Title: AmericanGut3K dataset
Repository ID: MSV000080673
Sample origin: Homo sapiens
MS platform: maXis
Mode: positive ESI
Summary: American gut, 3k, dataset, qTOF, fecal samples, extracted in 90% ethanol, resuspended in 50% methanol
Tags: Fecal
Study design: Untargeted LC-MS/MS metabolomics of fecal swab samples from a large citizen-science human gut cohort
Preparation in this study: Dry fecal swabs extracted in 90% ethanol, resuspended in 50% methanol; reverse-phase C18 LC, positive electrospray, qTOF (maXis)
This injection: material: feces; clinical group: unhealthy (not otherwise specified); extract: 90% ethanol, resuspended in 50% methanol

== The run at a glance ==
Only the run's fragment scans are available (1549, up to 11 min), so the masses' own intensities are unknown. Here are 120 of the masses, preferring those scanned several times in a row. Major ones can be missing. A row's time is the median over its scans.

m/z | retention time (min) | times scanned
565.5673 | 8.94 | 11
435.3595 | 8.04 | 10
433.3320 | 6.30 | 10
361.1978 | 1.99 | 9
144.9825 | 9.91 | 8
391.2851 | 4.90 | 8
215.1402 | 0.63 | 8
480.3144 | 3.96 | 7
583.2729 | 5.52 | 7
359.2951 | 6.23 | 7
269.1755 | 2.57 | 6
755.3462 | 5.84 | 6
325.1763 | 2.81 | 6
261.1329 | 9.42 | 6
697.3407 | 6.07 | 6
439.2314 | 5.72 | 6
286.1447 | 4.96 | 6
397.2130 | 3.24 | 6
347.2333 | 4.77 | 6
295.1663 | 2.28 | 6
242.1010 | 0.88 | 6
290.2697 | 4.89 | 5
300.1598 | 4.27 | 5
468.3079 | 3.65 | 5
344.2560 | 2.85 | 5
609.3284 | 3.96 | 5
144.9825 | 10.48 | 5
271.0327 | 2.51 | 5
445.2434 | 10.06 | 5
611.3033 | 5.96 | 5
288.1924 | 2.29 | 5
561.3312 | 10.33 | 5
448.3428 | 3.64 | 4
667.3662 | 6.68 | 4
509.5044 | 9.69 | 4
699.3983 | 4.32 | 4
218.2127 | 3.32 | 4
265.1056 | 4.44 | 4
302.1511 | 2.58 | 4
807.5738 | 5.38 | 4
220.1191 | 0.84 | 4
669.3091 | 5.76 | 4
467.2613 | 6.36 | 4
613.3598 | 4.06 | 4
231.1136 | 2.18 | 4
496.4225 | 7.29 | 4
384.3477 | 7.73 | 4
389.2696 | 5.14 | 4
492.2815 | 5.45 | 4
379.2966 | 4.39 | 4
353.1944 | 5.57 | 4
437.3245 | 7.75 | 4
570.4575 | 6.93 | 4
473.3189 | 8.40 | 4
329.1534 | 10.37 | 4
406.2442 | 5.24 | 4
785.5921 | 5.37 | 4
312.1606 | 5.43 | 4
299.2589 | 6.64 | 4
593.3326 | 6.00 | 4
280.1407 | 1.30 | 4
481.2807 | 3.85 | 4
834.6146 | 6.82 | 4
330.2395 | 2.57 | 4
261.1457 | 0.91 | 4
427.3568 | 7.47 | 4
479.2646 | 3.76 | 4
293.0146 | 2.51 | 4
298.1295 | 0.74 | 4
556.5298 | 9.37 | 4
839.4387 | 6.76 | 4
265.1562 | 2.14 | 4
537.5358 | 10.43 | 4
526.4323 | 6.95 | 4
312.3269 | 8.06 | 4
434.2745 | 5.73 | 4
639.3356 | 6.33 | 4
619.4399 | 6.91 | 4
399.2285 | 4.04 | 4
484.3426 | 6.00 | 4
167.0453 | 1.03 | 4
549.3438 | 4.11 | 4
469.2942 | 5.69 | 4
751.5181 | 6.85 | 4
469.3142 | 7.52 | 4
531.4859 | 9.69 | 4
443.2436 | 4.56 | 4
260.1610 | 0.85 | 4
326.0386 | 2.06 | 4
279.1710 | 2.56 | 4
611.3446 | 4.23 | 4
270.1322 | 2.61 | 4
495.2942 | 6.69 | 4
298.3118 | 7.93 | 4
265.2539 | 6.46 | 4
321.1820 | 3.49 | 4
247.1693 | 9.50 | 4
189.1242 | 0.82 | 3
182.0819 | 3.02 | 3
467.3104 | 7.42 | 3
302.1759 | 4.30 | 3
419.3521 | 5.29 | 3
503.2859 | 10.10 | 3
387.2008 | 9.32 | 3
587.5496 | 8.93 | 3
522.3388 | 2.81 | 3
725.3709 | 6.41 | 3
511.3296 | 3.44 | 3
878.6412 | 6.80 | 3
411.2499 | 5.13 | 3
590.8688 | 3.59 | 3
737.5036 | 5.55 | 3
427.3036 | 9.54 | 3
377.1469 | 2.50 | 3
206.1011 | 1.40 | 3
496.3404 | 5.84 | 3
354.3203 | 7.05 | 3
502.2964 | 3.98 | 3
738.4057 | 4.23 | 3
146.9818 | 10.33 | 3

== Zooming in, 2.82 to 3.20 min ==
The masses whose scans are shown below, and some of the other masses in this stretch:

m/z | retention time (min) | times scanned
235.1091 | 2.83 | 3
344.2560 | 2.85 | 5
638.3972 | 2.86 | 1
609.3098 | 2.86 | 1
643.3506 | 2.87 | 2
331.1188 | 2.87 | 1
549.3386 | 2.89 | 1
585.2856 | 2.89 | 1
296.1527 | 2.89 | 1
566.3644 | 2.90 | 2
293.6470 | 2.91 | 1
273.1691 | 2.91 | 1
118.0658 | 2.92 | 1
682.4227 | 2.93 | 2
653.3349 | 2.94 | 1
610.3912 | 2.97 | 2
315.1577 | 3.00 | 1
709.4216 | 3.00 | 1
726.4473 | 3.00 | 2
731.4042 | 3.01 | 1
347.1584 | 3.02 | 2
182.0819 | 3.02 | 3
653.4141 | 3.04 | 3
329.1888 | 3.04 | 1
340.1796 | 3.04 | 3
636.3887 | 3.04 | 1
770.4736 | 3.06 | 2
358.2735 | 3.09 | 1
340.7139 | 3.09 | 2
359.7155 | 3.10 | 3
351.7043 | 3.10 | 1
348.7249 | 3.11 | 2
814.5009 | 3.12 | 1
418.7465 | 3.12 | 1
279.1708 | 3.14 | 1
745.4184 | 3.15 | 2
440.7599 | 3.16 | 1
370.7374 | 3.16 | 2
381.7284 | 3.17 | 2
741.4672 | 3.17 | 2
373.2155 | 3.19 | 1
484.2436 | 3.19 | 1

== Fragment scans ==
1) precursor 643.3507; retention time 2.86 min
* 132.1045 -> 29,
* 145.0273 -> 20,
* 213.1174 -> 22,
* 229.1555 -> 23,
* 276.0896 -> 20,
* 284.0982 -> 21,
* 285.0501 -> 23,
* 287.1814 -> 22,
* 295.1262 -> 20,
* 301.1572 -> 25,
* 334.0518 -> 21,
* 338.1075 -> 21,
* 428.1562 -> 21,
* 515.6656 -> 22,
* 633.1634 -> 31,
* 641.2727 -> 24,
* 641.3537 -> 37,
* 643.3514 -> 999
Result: Best ion formula, uncertain: C27H56NaO15+. This ion alone may not settle the call.

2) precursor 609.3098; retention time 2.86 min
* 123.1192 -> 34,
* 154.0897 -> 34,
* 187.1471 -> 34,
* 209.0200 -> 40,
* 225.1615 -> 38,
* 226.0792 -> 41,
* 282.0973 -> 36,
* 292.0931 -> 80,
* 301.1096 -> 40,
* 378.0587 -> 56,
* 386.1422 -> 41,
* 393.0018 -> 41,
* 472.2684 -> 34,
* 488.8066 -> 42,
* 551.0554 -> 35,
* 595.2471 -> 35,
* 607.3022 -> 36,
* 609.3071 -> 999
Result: The ion is C26H50NaO14+. This ion alone may not settle the call.

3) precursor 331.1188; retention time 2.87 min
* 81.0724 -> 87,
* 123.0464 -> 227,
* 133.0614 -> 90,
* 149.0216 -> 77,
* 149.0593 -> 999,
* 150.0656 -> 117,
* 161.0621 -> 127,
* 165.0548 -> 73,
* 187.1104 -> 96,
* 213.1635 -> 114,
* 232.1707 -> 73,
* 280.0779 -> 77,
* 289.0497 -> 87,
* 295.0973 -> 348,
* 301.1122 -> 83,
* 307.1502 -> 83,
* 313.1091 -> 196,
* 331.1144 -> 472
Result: C18H19O6+; most likely C18H18O6 as [M+H]+. No structure assigned.
Peaks:
- 149.0593 C9H9O2+ (loss of C9H10O4)
- 165.0548 C9H9O3+ (loss of C9H10O3)
- 187.1104 C13H15O+ (loss of C5H4O5)
- 295.0973 C18H15O4+ (loss of 2 H2O)
- 331.1144 C18H19O6+ precursor

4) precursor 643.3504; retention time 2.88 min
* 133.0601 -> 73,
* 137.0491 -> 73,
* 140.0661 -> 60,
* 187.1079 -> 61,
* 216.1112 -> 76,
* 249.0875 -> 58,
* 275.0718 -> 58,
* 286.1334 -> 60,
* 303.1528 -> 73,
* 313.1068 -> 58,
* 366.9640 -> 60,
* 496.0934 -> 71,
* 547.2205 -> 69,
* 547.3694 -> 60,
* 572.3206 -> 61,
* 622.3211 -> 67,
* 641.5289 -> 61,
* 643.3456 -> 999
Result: Best ion formula, uncertain: C27H56NaO15+. This ion alone may not settle the call.

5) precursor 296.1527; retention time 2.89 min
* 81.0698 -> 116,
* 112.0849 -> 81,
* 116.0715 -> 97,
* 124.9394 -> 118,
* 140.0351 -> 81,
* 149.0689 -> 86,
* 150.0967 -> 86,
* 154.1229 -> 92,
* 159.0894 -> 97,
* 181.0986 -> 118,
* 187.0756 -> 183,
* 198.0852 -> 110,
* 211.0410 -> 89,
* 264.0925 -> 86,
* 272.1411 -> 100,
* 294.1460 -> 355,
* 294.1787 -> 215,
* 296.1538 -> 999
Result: Low-mass fragments fit 154.1229 C9H16NO+, 81.0698 C6H9+.

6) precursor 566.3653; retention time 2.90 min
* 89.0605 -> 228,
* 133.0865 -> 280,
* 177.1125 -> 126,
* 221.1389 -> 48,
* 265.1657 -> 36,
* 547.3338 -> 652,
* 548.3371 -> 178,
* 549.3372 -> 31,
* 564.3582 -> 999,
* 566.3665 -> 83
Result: Low-mass fragments fit 133.0865 C6H13O3+, 89.0605 C4H9O2+.

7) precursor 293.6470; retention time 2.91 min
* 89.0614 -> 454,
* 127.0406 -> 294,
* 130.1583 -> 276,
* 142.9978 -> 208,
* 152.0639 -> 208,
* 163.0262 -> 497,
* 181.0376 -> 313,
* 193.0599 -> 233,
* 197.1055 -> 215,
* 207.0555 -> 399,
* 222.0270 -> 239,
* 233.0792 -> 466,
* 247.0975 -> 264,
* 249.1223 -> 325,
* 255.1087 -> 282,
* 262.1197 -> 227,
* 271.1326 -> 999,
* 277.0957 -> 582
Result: No confident match or formula.

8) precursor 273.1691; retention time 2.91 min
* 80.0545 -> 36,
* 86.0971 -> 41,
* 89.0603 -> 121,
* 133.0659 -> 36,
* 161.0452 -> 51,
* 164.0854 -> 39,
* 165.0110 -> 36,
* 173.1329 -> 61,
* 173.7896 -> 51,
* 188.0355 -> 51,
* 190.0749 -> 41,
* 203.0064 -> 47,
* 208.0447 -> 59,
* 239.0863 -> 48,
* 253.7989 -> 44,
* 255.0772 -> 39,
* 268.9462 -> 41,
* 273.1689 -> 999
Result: Low-mass fragments fit 173.1329 C13H17+, 89.0603 C4H9O2+, 86.0971 C5H12N+.

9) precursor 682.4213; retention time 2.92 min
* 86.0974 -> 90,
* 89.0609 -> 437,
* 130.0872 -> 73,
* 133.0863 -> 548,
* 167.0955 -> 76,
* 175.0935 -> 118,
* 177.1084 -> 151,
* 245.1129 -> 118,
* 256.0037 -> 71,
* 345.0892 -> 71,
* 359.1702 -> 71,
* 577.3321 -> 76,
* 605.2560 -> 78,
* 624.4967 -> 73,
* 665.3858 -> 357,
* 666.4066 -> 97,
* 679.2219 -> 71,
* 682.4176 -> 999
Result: Best ion formula, uncertain: C29H64NO16+. This scan alone may not settle the call.

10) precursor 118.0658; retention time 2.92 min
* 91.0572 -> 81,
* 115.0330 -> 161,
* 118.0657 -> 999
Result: The ion is C8H8N+. This scan alone may not settle the call.

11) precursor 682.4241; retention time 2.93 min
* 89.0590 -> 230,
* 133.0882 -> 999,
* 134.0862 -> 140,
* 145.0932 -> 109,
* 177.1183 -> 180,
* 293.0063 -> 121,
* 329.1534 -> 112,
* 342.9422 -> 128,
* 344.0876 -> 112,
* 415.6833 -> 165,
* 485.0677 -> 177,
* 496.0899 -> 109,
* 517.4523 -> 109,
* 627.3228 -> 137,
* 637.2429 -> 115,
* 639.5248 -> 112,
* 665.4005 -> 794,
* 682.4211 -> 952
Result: Best ion formula, uncertain: C29H64NO16+. This scan alone may not settle the call.

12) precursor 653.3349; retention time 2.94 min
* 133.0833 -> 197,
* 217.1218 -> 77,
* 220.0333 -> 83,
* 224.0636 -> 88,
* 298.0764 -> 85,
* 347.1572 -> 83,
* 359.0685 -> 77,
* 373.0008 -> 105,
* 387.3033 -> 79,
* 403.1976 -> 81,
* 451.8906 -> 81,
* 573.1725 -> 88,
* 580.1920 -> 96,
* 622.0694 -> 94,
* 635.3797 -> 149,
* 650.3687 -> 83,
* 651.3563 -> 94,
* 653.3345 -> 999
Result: Best ion formula, uncertain: C28H54NaO15+. This ion alone may not settle the call.

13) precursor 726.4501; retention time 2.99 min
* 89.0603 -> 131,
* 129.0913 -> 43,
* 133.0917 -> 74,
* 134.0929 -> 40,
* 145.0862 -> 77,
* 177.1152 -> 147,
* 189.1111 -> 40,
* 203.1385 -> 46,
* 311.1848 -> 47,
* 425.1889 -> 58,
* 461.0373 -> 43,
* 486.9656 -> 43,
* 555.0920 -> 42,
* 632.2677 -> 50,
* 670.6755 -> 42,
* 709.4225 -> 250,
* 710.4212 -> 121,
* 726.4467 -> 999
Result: Best ion formula, uncertain: C31H68NO17+. This scan alone may not settle the call.

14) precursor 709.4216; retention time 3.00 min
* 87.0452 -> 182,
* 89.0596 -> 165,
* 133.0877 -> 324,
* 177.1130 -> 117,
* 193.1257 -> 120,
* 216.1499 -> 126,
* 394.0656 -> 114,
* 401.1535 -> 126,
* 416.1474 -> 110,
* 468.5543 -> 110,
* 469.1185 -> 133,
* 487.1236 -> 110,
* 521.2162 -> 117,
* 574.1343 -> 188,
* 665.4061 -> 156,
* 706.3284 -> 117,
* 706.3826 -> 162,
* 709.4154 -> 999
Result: Best ion formula, uncertain: C31H65O17+. This scan alone may not settle the call. Much of the strong signal is not assigned to this ion.

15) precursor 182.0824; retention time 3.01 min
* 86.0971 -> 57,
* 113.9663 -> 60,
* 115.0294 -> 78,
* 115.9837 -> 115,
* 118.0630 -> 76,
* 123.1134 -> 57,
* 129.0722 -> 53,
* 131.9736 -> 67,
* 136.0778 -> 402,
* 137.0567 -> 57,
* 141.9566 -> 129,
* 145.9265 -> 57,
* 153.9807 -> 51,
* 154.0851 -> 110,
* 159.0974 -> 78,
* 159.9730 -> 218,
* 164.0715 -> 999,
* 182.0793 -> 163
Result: The ion is C9H12NO3+. This scan alone may not settle the call.

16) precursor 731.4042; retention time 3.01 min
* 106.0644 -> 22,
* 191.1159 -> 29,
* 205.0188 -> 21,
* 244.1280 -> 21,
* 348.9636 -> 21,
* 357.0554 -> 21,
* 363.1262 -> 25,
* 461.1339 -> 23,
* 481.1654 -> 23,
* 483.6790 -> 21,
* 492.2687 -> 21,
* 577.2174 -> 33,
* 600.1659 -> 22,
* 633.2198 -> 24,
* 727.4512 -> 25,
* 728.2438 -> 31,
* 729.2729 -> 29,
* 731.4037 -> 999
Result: Best ion formula, uncertain: C31H64NaO17+. This ion alone may not settle the call.

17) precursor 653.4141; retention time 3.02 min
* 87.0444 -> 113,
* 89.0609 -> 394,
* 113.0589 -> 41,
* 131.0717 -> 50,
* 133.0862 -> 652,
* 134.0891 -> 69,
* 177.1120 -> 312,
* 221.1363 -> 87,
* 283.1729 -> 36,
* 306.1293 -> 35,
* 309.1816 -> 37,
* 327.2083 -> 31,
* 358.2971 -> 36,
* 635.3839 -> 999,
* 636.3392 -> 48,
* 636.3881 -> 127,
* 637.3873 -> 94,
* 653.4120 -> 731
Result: Low-mass fragments fit 133.0862 C6H13O3+, 87.0444 C4H7O2+.

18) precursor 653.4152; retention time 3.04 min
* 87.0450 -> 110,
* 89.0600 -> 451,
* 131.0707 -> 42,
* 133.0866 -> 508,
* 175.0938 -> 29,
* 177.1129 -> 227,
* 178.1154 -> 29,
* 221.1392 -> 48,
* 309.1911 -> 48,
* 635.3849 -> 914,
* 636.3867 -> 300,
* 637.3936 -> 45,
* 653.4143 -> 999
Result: Low-mass fragments fit 133.0866 C6H13O3+, 89.0600 C4H9O2+.

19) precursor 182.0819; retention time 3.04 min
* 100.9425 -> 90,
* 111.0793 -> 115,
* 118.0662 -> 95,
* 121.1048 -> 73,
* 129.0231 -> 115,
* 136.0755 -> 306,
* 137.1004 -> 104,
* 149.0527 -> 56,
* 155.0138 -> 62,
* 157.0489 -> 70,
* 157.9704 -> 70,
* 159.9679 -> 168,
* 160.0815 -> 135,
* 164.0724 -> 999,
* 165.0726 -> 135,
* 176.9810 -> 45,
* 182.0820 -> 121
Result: The ion is C9H12NO3+. This scan alone may not settle the call.

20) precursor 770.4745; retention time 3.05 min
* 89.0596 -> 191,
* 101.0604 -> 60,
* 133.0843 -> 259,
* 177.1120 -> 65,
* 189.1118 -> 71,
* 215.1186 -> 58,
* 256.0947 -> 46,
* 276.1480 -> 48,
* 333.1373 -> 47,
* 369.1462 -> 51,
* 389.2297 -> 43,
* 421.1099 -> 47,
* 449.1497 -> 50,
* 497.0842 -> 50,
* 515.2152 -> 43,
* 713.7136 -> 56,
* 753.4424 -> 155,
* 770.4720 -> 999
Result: Low-mass fragments fit 101.0604 C5H9O2+, 89.0596 C4H9O2+.

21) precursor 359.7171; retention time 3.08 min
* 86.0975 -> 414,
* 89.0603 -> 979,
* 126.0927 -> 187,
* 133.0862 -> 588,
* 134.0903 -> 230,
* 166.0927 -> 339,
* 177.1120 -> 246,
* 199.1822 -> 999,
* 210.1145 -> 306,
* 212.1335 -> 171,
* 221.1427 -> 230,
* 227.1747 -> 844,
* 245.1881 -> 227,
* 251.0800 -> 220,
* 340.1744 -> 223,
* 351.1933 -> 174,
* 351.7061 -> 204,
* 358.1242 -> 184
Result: Low-mass fragments fit 133.0862 C6H13O3+, 89.0603 C4H9O2+.

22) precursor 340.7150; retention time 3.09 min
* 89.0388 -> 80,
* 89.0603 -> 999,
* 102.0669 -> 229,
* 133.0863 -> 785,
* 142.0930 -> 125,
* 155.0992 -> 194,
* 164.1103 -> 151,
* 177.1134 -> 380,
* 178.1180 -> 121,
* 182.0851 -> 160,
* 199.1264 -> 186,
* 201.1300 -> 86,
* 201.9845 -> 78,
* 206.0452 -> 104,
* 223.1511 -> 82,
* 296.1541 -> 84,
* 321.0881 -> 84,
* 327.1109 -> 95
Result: Low-mass fragments fit 133.0863 C6H13O3+, 89.0603 C4H9O2+, 89.0388 C7H5+.

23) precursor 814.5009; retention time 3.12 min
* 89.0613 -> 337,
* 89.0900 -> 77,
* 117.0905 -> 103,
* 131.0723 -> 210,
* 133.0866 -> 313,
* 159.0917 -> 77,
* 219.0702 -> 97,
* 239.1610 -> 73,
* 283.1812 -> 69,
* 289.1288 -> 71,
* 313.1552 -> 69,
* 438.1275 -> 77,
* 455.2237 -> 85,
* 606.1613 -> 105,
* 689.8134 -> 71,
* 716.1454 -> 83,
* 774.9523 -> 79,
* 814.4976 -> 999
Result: Best ion formula, uncertain: C35H76NO19+. This scan alone may not settle the call.

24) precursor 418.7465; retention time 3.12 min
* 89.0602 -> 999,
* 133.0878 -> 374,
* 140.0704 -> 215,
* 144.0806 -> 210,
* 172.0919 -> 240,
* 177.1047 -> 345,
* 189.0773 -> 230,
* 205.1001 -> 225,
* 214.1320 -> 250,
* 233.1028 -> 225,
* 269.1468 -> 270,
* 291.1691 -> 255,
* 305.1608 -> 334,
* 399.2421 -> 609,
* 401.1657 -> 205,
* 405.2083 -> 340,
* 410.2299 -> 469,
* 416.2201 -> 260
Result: Low-mass fragments fit 144.0806 C10H10N+, 89.0602 C4H9O2+.

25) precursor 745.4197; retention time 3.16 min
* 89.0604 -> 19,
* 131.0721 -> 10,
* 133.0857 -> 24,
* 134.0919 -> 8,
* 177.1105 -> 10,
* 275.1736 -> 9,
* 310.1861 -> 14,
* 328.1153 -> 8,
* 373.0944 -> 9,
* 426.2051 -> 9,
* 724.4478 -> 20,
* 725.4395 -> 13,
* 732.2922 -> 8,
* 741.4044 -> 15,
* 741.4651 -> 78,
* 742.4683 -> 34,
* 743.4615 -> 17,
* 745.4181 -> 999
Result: Best ion formula, uncertain: C32H66NaO17+. This scan alone may not settle the call.

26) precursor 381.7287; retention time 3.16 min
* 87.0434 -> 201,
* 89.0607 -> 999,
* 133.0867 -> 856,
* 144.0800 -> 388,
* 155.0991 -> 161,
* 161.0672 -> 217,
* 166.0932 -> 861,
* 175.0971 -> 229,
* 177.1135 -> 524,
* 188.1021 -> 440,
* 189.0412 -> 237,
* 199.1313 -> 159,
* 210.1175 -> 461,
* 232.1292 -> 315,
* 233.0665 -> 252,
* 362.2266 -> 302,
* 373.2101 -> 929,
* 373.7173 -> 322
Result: Low-mass fragments fit 144.0800 C10H10N+, 87.0434 C4H7O2+.

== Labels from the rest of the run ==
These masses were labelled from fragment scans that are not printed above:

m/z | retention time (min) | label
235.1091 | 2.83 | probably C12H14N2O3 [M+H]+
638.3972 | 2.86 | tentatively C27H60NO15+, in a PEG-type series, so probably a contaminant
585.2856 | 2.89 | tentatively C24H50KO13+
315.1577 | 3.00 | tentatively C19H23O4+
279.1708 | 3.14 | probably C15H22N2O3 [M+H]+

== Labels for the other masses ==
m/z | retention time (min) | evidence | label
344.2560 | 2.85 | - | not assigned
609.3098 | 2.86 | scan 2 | probably C26H50NaO14+
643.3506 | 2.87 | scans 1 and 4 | tentatively C27H56NaO15+
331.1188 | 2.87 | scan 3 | probably C18H18O6 [M+H]+
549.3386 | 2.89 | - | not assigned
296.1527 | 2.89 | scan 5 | not assigned
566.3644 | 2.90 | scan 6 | not assigned
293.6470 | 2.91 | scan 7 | not assigned
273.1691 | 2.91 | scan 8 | not assigned
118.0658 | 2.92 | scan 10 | probably C8H8N+
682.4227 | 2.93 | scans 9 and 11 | tentatively C29H64NO16+, in a PEG-type series, so probably a contaminant
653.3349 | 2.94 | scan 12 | tentatively C28H54NaO15+
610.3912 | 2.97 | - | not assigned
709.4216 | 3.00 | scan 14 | tentatively C31H65O17+ (the spectrum may be mixed)
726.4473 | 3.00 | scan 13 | tentatively C31H68NO17+, in a PEG-type series, so probably a contaminant
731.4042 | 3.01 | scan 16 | tentatively C31H64NaO17+
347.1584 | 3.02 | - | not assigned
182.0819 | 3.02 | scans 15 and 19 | probably C9H12NO3+
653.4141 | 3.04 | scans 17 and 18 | not assigned
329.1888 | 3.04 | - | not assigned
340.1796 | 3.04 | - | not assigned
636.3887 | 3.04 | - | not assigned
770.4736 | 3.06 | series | probably a PEG-type polymer or detergent, in a series with steps of C2H4O
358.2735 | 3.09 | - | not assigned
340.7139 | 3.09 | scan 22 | not assigned
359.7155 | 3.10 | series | probably a PEG-type polymer or detergent, in a series with steps of C2H4O
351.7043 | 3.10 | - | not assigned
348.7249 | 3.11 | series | probably a PEG-type polymer or detergent, in a series with steps of C2H4O
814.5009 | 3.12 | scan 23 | tentatively C35H76NO19+, in a PEG-type series, so probably a contaminant
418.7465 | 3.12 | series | probably a PEG-type polymer or detergent, in a series with steps of C2H4O
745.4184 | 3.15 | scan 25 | tentatively C32H66NaO17+
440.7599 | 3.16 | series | probably a PEG-type polymer or detergent, in a series with steps of C2H4O
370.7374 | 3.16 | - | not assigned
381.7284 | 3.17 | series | probably a PEG-type polymer or detergent, in a series with steps of C2H4O
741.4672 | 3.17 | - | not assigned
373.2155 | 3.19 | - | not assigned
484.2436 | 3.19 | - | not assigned